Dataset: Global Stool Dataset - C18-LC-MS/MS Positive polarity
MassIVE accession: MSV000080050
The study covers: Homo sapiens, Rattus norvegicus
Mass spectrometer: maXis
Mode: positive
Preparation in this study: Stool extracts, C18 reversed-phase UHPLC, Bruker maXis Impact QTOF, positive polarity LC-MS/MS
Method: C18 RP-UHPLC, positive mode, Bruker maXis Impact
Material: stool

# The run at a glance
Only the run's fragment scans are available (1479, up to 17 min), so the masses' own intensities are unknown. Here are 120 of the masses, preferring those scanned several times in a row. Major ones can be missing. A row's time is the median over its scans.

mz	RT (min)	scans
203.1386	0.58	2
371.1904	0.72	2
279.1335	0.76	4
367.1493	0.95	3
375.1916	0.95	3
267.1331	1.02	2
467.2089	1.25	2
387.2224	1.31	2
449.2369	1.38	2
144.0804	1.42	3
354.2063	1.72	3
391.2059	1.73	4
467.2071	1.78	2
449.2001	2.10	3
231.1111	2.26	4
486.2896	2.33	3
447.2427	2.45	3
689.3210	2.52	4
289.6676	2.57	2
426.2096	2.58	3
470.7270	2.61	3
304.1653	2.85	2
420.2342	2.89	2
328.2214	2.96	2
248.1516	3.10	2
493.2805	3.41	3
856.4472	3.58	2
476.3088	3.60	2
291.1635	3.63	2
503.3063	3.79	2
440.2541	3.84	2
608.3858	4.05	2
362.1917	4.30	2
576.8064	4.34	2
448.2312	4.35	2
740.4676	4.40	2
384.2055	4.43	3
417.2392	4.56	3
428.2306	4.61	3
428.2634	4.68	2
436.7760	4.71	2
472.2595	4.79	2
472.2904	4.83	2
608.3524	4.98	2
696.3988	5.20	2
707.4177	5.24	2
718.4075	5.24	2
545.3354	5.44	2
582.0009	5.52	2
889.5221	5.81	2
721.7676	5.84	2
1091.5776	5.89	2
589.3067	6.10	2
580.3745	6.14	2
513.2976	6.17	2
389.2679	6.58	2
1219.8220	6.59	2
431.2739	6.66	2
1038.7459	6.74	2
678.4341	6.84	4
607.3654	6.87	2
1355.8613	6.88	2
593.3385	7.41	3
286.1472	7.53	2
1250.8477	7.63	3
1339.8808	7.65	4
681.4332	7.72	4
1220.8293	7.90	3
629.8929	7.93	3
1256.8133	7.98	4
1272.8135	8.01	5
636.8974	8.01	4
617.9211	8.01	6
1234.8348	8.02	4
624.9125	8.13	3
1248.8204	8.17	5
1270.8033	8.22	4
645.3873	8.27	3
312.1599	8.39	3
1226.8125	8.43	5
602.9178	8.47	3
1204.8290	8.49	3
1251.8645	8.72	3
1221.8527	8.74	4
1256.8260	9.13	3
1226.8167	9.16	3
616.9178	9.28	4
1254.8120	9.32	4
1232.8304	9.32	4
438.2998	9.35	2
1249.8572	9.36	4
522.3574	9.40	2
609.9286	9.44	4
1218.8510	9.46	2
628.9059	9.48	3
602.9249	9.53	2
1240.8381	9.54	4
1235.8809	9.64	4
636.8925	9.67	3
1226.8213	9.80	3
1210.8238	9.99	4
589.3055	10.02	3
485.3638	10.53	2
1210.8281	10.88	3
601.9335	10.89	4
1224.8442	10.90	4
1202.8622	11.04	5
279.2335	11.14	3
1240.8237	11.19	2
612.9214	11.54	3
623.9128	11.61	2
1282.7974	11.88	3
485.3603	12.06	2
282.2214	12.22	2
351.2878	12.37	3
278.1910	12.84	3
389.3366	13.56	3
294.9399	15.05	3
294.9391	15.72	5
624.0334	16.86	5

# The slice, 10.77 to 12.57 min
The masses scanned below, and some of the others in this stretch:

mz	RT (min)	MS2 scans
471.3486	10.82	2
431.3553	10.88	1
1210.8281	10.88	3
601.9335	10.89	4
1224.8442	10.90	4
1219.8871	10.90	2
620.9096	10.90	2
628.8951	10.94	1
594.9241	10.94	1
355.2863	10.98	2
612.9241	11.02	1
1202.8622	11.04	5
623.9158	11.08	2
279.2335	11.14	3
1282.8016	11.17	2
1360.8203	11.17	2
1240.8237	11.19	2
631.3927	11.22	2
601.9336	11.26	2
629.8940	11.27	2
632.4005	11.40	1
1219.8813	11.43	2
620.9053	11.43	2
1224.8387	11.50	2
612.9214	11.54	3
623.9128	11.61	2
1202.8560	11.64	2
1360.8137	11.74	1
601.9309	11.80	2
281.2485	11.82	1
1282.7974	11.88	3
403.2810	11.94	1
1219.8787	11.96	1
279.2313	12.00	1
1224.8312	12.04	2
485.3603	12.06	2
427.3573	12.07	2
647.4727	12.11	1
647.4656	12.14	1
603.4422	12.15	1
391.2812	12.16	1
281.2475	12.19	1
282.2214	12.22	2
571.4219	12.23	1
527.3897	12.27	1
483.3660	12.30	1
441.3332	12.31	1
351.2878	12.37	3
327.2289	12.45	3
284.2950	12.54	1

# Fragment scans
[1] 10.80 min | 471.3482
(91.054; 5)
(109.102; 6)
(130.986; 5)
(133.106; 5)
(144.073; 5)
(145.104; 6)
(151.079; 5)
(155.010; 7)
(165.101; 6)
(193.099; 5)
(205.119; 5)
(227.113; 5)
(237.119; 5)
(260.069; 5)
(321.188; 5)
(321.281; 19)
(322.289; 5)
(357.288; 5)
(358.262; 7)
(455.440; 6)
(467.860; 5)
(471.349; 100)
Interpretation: Tentative composition C30H47O4+. This scan alone may not settle the call.

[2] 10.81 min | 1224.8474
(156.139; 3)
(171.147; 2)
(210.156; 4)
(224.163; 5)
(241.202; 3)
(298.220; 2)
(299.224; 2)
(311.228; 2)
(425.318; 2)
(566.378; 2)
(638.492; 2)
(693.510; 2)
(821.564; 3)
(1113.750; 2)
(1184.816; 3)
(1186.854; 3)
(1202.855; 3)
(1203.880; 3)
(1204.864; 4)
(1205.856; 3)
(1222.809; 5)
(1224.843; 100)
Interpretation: Tentatively CC=CCC(C)C(O)C1C(=O)NC(CC)C(=O)N(C)CC(=O)N(C)C(CC(C)C)C(=O)NC(C(C)C)C(=O)N(C)C(CC(C)C)C(=O)NC(C)C(=O)NC(C)C(=O)N(C)C(C(C)(C)C)C(=O)N(C)C(CC(C)C)C(=O)N(C)C(C(C)C)C(=O)N1C or a related isomer (C62H111N11O12, [M+Na]+). Another ion of the same compound would help confirm this. (p = 0.52).
Peaks:
  156.139 = C9H18NO+
  1184.816 = C61H111N9NaO12+ (loss of CN2)
  1224.843 = precursor

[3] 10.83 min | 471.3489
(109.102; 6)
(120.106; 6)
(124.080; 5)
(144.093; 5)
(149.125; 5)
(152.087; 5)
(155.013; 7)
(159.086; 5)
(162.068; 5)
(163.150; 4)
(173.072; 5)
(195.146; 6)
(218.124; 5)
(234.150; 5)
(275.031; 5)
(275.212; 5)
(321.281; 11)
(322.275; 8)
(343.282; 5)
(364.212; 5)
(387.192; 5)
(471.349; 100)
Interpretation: Tentative composition C30H47O4+. This scan alone may not settle the call.

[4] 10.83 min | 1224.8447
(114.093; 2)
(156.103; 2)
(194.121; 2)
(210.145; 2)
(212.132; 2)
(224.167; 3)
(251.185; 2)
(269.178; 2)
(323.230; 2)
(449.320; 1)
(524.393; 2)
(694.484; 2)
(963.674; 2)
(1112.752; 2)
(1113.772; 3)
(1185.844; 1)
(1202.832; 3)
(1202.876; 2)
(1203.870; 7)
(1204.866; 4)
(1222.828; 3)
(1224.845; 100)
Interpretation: Likely formula C62H111N11O12 ([M+Na]+, ion C62H111N11NaO12+). Another ion of the same compound would help confirm this. (p = 0.80).
Peaks:
  114.093 = C6H12NO+
  156.103 = C8H14NO2+
  224.167 = C13H22NO2+
  1224.845 = precursor

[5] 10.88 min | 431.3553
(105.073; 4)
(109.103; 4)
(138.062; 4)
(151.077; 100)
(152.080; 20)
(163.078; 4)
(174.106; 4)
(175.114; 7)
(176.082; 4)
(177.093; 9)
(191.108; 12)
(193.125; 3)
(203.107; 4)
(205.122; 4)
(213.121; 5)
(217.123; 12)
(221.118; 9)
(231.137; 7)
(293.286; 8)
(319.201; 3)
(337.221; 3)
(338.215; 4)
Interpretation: Tentative composition C28H47O3+. (p = 0.79).
Structure candidates for C28H46O3 [M+H]+, most likely first:
  Cc1c(O)cc2c(c1C)OC(C)(C(=O)CCC(C)CCCC(C)CCCC(C)C)CC2 (in silico), p=8%
  Cc1c(O)cc2c(c1C)OC(C)(CCCC(C)CCCC(C)CCCC(C)C)CC2=O, p=5%
  Cc1cc(O)c(C=O)c2c1OC(C)(CCCC(C)CCCC(C)CCCC(C)C)CC2, p=4%
  Cc1c(O)cc2c(c1C)OC(C)(CCCC(C)CCCC(C)CCCC(C)C=O)CC2 (in silico), p=3%
  other, p=80%
Peaks:
  151.077 = C9H11O2+
  175.114 = C12H15O+
  191.108 = C12H15O2+
  203.107 = C13H15O2+
  205.122 = C13H17O2+
  217.123 = C14H17O2+
  221.118 = C13H17O3+
  231.137 = C15H19O2+
  293.286 = C20H37O+

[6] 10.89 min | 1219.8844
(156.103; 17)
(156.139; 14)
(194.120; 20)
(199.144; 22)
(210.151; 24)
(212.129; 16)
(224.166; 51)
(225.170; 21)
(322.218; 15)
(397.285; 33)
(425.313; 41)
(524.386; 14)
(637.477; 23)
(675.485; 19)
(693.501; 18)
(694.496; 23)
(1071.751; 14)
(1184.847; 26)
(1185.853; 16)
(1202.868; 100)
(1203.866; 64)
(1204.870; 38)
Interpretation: Appears at about the same time as scan 2, and together they fit one molecule, C62H111N11O12, as [M+Na]+ there and [M+NH4]+ here. The ion is then C62H115N12O12+.
Structure candidates for C62H111N11O12 [M+NH4]+, most likely first:
  CC=CCC(C)C(O)C1C(=O)NC(CC)C(=O)N(C)CC(=O)N(C)C(CC(C)C)C(=O)NC(C(C)C)C(=O)N(C)C(CC(C)C)C(=O)NC(C)C(=O)N(C)CC(=O)N(C)C(CC(C)C)C(=O)N(C)C(CC(C)C)C(=O)N(C)C(C(C)C)C(=O)N1C, p=7%
  CC=CCC(C)C(O)C1C(=O)NCCCC(=O)N(C)CC(=O)N(C)C(CC(C)C)C(=O)NC(C(C)C)C(=O)N(C)C(CC(C)C)C(=O)NC(C)C(=O)NC(C)C(=O)N(C)C(CC(C)C)C(=O)N(C)C(CC(C)C)C(=O)N(C)C(C(C)C)C(=O)N1C, p=7%
  Isocyclosporin A, CC=CCC(C)C1OC(=O)C(C(C)C)N(C)C(=O)C(CC(C)C)N(C)C(=O)C(CC(C)C)N(C)C(=O)C(C)NC(=O)C(C)NC(=O)C(CC(C)C)N(C)C(=O)C(C(C)C)NC(=O)C(CC(C)C)N(C)C(=O)CN(C)C(=O)C(CC)NC(=O)C1NC, p=6%
  CC=CCC(C)C(O)C1C(=O)NC(CC)C(=O)NCC(=O)N(C)C(C(C)CCC)C(=O)NC(C(C)C)C(=O)N(C)C(CC(C)C)C(=O)NC(C)C(=O)NC(C)C(=O)N(C)C(CC(C)C)C(=O)N(C)C(CC(C)C)C(=O)N(C)C(C(C)C)C(=O)N1C, p=4%
  other, p=76%
Peaks:
  156.103 = C8H14NO2+
  156.139 = C9H18NO+
  199.144 = C10H19N2O2+
  210.151 = C12H20NO2+
  212.129 = C11H18NO3+
  224.166 = C13H22NO2+
  1184.847 = C62H110N11O11+ (loss of H2O + NH3)

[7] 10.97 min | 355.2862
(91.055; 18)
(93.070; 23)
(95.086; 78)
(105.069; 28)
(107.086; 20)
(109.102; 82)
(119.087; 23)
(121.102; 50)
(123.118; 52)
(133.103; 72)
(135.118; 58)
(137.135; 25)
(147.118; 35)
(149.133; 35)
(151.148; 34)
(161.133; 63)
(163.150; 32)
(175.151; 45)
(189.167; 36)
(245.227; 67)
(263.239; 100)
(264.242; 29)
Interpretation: Likely formula C21H38O4 ([M+H]+, ion C21H39O4+). This scan alone may not settle the call. (p = 0.78).
Peaks:
  91.055 = C7H7+
  93.070 = C7H9+
  95.086 = C7H11+
  105.069 = C8H9+
  107.086 = C8H11+
  109.102 = C8H13+
  119.087 = C9H11+
  121.102 = C9H13+
  123.118 = C9H15+
  133.103 = C10H13+
  135.118 = C10H15+
  147.118 = C11H15+
  149.133 = C11H17+
  151.148 = C11H19+
  161.133 = C12H17+
  163.150 = C12H19+
  245.227 = C18H29+
  263.239 = C18H31O+ (loss of C3H8O3)

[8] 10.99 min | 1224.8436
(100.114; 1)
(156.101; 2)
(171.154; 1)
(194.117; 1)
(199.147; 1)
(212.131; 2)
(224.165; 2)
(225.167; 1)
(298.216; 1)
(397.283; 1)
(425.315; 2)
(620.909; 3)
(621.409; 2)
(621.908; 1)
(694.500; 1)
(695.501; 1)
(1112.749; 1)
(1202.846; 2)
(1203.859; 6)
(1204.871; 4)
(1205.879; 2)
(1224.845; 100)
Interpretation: Tentative composition C62H111N11NaO12+. Another ion of the same compound would help confirm this.

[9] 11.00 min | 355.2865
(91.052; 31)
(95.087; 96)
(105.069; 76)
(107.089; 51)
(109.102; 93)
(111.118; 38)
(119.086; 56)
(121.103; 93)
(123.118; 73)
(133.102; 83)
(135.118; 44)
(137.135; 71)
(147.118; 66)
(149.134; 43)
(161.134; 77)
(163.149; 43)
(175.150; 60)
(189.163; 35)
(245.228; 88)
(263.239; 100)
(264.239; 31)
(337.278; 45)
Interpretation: Likely formula C21H38O4 ([M+H]+, ion C21H39O4+). (p = 0.94). Likely class: Fatty Acyls.
Peaks:
  95.087 = C7H11+
  105.069 = C8H9+
  109.102 = C8H13+
  111.118 = C8H15+
  119.086 = C9H11+
  121.103 = C9H13+
  123.118 = C9H15+
  133.102 = C10H13+
  135.118 = C10H15+
  147.118 = C11H15+
  149.134 = C11H17+
  161.134 = C12H17+
  163.149 = C12H19+
  189.163 = C14H21+
  245.228 = C18H29+
  263.239 = C18H31O+ (loss of C3H8O3)

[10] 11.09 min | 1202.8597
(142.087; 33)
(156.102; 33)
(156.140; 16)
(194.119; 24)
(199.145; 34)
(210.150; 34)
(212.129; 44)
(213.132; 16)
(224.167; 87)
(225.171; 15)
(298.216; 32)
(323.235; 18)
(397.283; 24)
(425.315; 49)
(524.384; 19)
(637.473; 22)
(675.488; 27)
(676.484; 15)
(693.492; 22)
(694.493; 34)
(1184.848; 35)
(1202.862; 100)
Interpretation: Likely formula C62H111N11O12 ([M+H]+, ion C62H112N11O12+). (p = 0.86).
Structure candidates for C62H111N11O12 [M+H]+, most likely first:
  Isocyclosporin A, CC=CCC(C)C1OC(=O)C(C(C)C)N(C)C(=O)C(CC(C)C)N(C)C(=O)C(CC(C)C)N(C)C(=O)C(C)NC(=O)C(C)NC(=O)C(CC(C)C)N(C)C(=O)C(C(C)C)NC(=O)C(CC(C)C)N(C)C(=O)CN(C)C(=O)C(CC)NC(=O)C1NC, p=7%
  CC=CCC(C)C(O)C1C(=O)NC(CC)C(=O)N(C)CC(=O)N(C)C(CC(C)C)C(=O)NC(C(C)C)C(=O)N(C)C(CC(C)C)C(=O)NC(C)C(=O)N(C)CC(=O)N(C)C(CC(C)C)C(=O)N(C)C(CC(C)C)C(=O)N(C)C(C(C)C)C(=O)N1C, p=6%
  CC=CCC(C)C(O)C1NC(=O)C(C(C)C)N(C)C(=O)C(CC(C)C)N(C)C(=O)C(CC(C)C)N(C)C(=O)C(C)NC(=O)C(C)NC(=O)C(CC(C)C)N(C)C(=O)C(C(C)C)NC(=O)C(CC(C)C)N(C)C(=O)CN(C)C(=O)C(C(C)C)NC1=O, p=4%
  CC=CCC(C)C(O)C1C(=O)NC(CC)C(=O)N(C)CC(=O)N(C)C(CC(C)C)C(=O)NC(C(C)C)C(=O)N(C)C(CC(C)C)C(=O)NC(C)C(=O)NC(C)C(=O)N(C)C(CC(C)C)C(=O)N(CC)C(C(C)C)C(=O)N(C)C(C(C)C)C(=O)N1C, p=4%
  other, p=79%
Peaks:
  142.087 = C7H12NO2+
  156.102 = C8H14NO2+
  156.140 = C9H18NO+
  194.119 = C11H16NO2+
  199.145 = C10H19N2O2+
  210.150 = C12H20NO2+
  212.129 = C11H18NO3+
  224.167 = C13H22NO2+
  1184.848 = C62H110N11O11+ (loss of H2O)
  1202.862 = precursor

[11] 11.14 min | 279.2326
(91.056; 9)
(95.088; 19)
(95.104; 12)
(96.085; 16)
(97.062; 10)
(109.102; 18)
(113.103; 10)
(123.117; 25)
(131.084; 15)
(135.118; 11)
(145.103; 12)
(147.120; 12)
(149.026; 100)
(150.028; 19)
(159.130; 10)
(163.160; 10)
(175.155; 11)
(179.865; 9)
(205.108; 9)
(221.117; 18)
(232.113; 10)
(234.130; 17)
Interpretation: The ion is C18H31O2+. This scan alone may not settle the call. Some main peaks are unassigned, so the spectrum may be mixed.

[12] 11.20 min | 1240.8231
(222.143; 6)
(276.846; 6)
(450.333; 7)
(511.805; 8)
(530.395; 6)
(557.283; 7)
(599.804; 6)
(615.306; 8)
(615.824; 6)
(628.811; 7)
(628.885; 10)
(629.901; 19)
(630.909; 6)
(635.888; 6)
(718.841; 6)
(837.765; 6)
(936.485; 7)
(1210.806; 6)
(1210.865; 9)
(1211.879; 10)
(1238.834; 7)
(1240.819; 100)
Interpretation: Tentative composition C62H111N11NaO13+.

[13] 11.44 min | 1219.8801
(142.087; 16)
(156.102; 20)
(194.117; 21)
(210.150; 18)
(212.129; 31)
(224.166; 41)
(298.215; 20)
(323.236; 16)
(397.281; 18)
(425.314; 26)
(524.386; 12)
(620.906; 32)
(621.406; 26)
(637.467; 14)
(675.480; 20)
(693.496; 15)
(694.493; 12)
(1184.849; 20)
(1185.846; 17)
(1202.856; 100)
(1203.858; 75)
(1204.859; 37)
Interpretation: Likely formula C62H111N11O12 ([M+NH4]+, ion C62H115N12O12+). (p = 0.98).
Structure candidates for C62H111N11O12 [M+NH4]+, most likely first:
  CC=CCC(C)C(O)C1C(=O)NC(CC)C(=O)N(C)CC(=O)N(C)C(CC(C)C)C(=O)NC(C(C)C)C(=O)N(C)C(CC(C)C)C(=O)NC(C)C(=O)N(C)CC(=O)N(C)C(CC(C)C)C(=O)N(C)C(CC(C)C)C(=O)N(C)C(C(C)C)C(=O)N1C, p=7%
  CC=CCC(C)C(O)C1C(=O)NCCCC(=O)N(C)CC(=O)N(C)C(CC(C)C)C(=O)NC(C(C)C)C(=O)N(C)C(CC(C)C)C(=O)NC(C)C(=O)NC(C)C(=O)N(C)C(CC(C)C)C(=O)N(C)C(CC(C)C)C(=O)N(C)C(C(C)C)C(=O)N1C, p=7%
  Isocyclosporin A, CC=CCC(C)C1OC(=O)C(C(C)C)N(C)C(=O)C(CC(C)C)N(C)C(=O)C(CC(C)C)N(C)C(=O)C(C)NC(=O)C(C)NC(=O)C(CC(C)C)N(C)C(=O)C(C(C)C)NC(=O)C(CC(C)C)N(C)C(=O)CN(C)C(=O)C(CC)NC(=O)C1NC, p=6%
  CC=CCC(C)C(O)C1C(=O)NC(CC)C(=O)NCC(=O)N(C)C(C(C)CCC)C(=O)NC(C(C)C)C(=O)N(C)C(CC(C)C)C(=O)NC(C)C(=O)NC(C)C(=O)N(C)C(CC(C)C)C(=O)N(C)C(CC(C)C)C(=O)N(C)C(C(C)C)C(=O)N1C, p=4%
  other, p=76%
Peaks:
  142.087 = C7H12NO2+
  156.102 = C8H14NO2+
  194.117 = C11H16NO2+
  210.150 = C12H20NO2+
  212.129 = C11H18NO3+
  224.166 = C13H22NO2+
  1184.849 = C62H110N11O11+ (loss of H2O + NH3)
  1202.856 = C62H112N11O12+ (loss of NH3)

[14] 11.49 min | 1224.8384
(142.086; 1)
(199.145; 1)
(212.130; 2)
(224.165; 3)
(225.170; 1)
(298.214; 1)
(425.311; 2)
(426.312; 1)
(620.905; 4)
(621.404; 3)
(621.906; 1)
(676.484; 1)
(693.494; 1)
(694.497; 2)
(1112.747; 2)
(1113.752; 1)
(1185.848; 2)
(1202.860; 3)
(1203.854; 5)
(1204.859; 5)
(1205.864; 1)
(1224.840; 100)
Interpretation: Appears at about the same time as scan 13, and together they fit one molecule, C62H111N11O12, as [M+NH4]+ there and [M+Na]+ here. That would make the ion C62H111N11NaO12+.

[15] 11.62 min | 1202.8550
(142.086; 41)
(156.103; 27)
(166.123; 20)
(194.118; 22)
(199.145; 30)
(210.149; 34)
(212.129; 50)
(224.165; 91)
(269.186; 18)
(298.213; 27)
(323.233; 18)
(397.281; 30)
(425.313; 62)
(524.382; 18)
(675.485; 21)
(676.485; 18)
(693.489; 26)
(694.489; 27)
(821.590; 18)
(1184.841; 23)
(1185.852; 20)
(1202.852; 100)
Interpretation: Likely formula C62H111N11O12 ([M+H]+, ion C62H112N11O12+). (p = 0.86).
Structure candidates for C62H111N11O12 [M+H]+, most likely first:
  Isocyclosporin A, CC=CCC(C)C1OC(=O)C(C(C)C)N(C)C(=O)C(CC(C)C)N(C)C(=O)C(CC(C)C)N(C)C(=O)C(C)NC(=O)C(C)NC(=O)C(CC(C)C)N(C)C(=O)C(C(C)C)NC(=O)C(CC(C)C)N(C)C(=O)CN(C)C(=O)C(CC)NC(=O)C1NC, p=7%
  CC=CCC(C)C(O)C1C(=O)NC(CC)C(=O)N(C)CC(=O)N(C)C(CC(C)C)C(=O)NC(C(C)C)C(=O)N(C)C(CC(C)C)C(=O)NC(C)C(=O)N(C)CC(=O)N(C)C(CC(C)C)C(=O)N(C)C(CC(C)C)C(=O)N(C)C(C(C)C)C(=O)N1C, p=6%
  CC=CCC(C)C(O)C1NC(=O)C(C(C)C)N(C)C(=O)C(CC(C)C)N(C)C(=O)C(CC(C)C)N(C)C(=O)C(C)NC(=O)C(C)NC(=O)C(CC(C)C)N(C)C(=O)C(C(C)C)NC(=O)C(CC(C)C)N(C)C(=O)CN(C)C(=O)C(C(C)C)NC1=O, p=4%
  CC=CCC(C)C(O)C1C(=O)NC(CC)C(=O)N(C)CC(=O)N(C)C(CC(C)C)C(=O)NC(C(C)C)C(=O)N(C)C(CC(C)C)C(=O)NC(C)C(=O)NC(C)C(=O)N(C)C(CC(C)C)C(=O)N(CC)C(C(C)C)C(=O)N(C)C(C(C)C)C(=O)N1C, p=4%
  other, p=79%
Peaks:
  142.086 = C7H12NO2+
  156.103 = C8H14NO2+
  166.123 = C10H16NO+
  194.118 = C11H16NO2+
  199.145 = C10H19N2O2+
  210.149 = C12H20NO2+
  212.129 = C11H18NO3+
  224.165 = C13H22NO2+
  1184.841 = C62H110N11O11+ (loss of H2O)
  1202.852 = precursor

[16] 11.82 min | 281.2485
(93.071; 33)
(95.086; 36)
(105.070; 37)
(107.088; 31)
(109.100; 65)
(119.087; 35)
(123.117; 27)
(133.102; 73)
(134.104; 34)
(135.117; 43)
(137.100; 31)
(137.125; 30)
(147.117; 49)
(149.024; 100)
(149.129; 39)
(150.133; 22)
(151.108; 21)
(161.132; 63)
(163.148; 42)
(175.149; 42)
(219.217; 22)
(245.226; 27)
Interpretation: The ion is C18H33O2+. Some main peaks are unassigned, so the spectrum may be mixed.

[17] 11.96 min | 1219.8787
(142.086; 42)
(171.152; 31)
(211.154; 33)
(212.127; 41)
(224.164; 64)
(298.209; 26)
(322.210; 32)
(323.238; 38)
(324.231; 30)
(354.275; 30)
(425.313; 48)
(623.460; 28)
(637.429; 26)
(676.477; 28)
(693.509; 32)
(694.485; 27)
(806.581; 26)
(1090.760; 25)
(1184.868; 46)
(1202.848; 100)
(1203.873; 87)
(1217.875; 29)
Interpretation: Likely formula C62H111N11O12 ([M+NH4]+, ion C62H115N12O12+). (p = 0.76).
Structure candidates, most likely first:
  Isocyclosporin A, CC=CCC(C)C1OC(=O)C(C(C)C)N(C)C(=O)C(CC(C)C)N(C)C(=O)C(CC(C)C)N(C)C(=O)C(C)NC(=O)C(C)NC(=O)C(CC(C)C)N(C)C(=O)C(C(C)C)NC(=O)C(CC(C)C)N(C)C(=O)CN(C)C(=O)C(CC)NC(=O)C1NC as [M+NH4]+, p=15%
  CCNCCC(C)C(O)C1C(=O)NC(CC)C(=O)N(C)CC(=O)N(C)C(CC(C)C)C(=O)NC(C(C)C)C(=O)N(C)C(CC(C)C)C(=O)NC(C)C(=O)NC(C)C(=O)N(C)C(CC(C)C)C(=O)N(C)C(CC(C)C)C(=O)N(C)C(C(C)C)C(=O)N1C as [M+H]+, p=4%
  other, p=81%
Peaks:
  142.086 = C7H12NO2+
  1202.848 = C62H112N11O12+ (loss of NH3)

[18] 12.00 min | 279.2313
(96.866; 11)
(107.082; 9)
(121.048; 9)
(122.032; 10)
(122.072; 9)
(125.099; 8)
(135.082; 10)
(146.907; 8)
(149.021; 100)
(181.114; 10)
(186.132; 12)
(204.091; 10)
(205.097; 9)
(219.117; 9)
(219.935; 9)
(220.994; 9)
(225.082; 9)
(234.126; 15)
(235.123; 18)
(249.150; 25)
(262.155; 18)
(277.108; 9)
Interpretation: Tentative composition C18H31O2+. This scan alone may not settle the call. Some main peaks are unassigned, so the spectrum may be mixed.

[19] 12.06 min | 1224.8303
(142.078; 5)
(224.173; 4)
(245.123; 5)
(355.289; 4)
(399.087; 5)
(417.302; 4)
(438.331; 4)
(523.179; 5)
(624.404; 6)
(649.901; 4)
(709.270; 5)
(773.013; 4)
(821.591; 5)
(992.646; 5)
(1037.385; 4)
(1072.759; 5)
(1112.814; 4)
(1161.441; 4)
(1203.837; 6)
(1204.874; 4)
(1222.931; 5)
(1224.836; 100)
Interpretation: Tentative composition C62H111N11NaO12+. (p = 0.70)

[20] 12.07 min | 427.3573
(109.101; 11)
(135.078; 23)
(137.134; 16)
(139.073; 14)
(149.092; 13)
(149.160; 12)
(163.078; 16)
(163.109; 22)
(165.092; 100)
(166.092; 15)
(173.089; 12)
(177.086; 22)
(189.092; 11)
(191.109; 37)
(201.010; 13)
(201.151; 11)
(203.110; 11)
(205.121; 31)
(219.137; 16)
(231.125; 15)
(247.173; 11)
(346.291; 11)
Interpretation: Tentative composition C29H47O2+. Some main peaks are unassigned, so the spectrum may be mixed.

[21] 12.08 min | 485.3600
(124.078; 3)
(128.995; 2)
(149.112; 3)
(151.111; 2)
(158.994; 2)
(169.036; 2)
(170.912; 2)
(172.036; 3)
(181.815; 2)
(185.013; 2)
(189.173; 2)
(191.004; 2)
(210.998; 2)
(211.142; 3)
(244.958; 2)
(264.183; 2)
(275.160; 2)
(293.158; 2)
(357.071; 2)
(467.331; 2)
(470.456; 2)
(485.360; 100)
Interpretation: The ion is C29H50NaO4+. Another ion of the same compound would help confirm this.

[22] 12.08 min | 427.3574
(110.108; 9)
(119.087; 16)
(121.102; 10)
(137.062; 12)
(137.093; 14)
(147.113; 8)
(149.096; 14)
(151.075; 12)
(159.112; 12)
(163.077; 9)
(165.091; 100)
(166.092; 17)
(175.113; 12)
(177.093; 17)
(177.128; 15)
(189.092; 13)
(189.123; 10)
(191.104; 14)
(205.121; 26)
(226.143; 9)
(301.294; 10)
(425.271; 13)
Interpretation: The ion is C29H47O2+. (p = 0.91).
Structure candidates for C29H46O2 [M+H]+, most likely first:
  CC(C)=CCCC(C)=CCCC(C)CCCC1(C)CCc2c(C)c(O)c(C)c(C)c2O1, p=8%
  CC(C)=CCCC(C)CCCC(C)=CCCC1(C)CCc2c(C)c(O)c(C)c(C)c2O1 (in silico), p=4%
  other, p=88%
Peaks:
  121.102 = C9H13+
  149.096 = C10H13O+
  151.075 = C9H11O2+
  165.091 = C10H13O2+
  175.113 = C12H15O+
  177.093 = C11H13O2+
  177.128 = C12H17O+
  189.092 = C12H13O2+
  191.104 = C12H15O2+
  205.121 = C13H17O2+

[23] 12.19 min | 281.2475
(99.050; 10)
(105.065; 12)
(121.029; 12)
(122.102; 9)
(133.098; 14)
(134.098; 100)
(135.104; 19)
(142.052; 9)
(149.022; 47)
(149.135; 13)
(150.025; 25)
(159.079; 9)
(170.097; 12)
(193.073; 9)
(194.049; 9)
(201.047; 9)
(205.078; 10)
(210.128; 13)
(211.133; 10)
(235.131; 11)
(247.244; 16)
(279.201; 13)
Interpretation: Tentative composition C18H33O2+. This scan alone may not settle the call. Some main peaks are unassigned, so the spectrum may be mixed.

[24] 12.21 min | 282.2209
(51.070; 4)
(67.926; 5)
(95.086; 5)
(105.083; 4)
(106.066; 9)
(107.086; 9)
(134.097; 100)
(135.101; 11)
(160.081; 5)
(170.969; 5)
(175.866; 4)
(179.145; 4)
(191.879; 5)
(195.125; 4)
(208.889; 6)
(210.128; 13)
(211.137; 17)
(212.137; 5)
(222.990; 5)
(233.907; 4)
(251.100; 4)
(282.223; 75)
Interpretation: [M+H]+ of C20H27N, probably DBDPA, CC(C)(C)c1ccc(Nc2ccc(C(C)(C)C)cc2)cc1. (p = 0.78).
Structure candidates for C20H27N [M+H]+, most likely first:
  DBDPA, CC(C)(C)c1ccc(Nc2ccc(C(C)(C)C)cc2)cc1, p=78%
  other, p=22%
Peaks:
  95.086 = C7H11+
  106.066 = C7H8N+
  107.086 = C8H11+
  134.097 = C9H12N+
  210.128 = C15H16N+ (loss of C5H12)
  282.223 = precursor

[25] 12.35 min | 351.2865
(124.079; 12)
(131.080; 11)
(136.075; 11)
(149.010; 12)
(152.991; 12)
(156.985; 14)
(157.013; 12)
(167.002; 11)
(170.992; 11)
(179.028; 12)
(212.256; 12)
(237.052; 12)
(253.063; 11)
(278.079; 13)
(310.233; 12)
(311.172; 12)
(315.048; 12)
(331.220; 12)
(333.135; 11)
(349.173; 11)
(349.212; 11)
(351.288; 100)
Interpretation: Tentative composition C20H40NaO3+. Another ion of the same compound would help confirm this. Some main peaks are unassigned, so the spectrum may be mixed.

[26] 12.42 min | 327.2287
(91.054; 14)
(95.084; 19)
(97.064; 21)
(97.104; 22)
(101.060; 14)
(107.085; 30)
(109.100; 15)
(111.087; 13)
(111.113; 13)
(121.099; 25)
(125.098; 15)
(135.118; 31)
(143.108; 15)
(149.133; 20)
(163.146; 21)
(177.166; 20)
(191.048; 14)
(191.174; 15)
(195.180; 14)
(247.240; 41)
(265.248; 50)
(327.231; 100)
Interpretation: Tentative composition C20H32NaO2+. This scan alone may not settle the call. Some main peaks are unassigned, so the spectrum may be mixed.

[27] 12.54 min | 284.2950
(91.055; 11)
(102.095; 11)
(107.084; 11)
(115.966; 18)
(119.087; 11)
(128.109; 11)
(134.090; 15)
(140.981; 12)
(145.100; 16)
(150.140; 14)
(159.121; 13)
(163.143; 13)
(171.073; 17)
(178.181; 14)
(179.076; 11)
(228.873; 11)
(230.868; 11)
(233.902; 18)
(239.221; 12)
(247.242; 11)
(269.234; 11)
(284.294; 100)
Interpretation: Tentative composition C18H38NO+. Some main peaks are unassigned, so the spectrum may be mixed.

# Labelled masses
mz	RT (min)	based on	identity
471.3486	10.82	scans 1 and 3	tentatively C30H47O4+
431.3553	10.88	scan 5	tentatively C28H47O3+
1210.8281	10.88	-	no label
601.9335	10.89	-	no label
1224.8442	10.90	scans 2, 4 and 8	tentatively CC=CCC(C)C(O)C1C(=O)NC(CC)C(=O)N(C)CC(=O)N(C)C(CC(C)C)C(=O)NC(C(C)C)C(=O)N(C)C(CC(C)C)C(=O)NC(C)C(=O)NC(C)C(=O)N(C)C(C(C)(C)C)C(=O)N(C)C(CC(C)C)C(=O)N(C)C(C(C)C)C(=O)N1C or an isomer, C62H111N11O12 [M+Na]+
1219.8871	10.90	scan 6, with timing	probably [M+NH4]+ of the molecule that gives 1224.8442 (C62H111N11O12)
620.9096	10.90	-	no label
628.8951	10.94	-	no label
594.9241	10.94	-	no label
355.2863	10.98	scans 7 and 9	probably C21H38O4 [M+H]+
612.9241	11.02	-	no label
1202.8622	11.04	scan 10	probably C62H111N11O12 [M+H]+
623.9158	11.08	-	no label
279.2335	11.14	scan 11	probably C18H31O2+ (the spectrum may be mixed)
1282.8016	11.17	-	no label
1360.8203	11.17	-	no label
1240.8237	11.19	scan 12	tentatively C62H111N11NaO13+
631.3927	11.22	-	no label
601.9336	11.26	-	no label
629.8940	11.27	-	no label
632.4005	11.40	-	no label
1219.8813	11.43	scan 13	probably C62H111N11O12 [M+NH4]+
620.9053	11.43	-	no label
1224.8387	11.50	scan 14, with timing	probably [M+Na]+ of the molecule that gives 1219.8813 (C62H111N11O12)
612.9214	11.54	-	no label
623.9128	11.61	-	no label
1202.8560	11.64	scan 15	probably C62H111N11O12 [M+H]+
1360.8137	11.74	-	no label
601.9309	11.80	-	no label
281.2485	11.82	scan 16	probably C18H33O2+ (the spectrum may be mixed)
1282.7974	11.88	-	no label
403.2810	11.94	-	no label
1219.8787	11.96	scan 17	probably C62H111N11O12 [M+NH4]+
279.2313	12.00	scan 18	tentatively C18H31O2+ (the spectrum may be mixed)
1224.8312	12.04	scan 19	tentatively C62H111N11NaO12+
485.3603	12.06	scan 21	probably C29H50NaO4+
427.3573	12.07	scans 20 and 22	tentatively C29H47O2+ (the spectrum may be mixed)
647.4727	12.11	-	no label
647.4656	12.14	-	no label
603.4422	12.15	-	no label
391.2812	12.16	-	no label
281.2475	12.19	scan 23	tentatively C18H33O2+ (the spectrum may be mixed)
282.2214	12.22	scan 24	likely DBDPA, C20H27N [M+H]+, usually a lab contaminant
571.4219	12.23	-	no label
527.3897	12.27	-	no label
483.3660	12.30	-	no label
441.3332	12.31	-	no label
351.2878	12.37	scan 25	tentatively C20H40NaO3+ (the spectrum may be mixed)
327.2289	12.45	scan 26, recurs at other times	tentatively C20H32NaO2+ (the spectrum may be mixed) (perhaps background, or a peak's tail)
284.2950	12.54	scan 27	tentatively C18H38NO+ (the spectrum may be mixed)

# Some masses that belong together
- At 10.90 min, 2 masses probably come from one molecule, tentatively CC=CCC(C)C(O)C1C(=O)NC(CC)C(=O)N(C)CC(=O)N(C)C(CC(C)C)C(=O)NC(C(C)C)C(=O)N(C)C(CC(C)C)C(=O)NC(C)C(=O)NC(C)C(=O)N(C)C(C(C)(C)C)C(=O)N(C)C(CC(C)C)C(=O)N(C)C(C(C)C)C(=O)N1C or an isomer (C62H111N11O12): 1224.8442 [M+Na]+ and 1219.8871 [M+NH4]+.
- At 11.43 min, 2 masses probably come from one molecule, C62H111N11O12: 1219.8813 [M+NH4]+ and 1224.8387 [M+Na]+.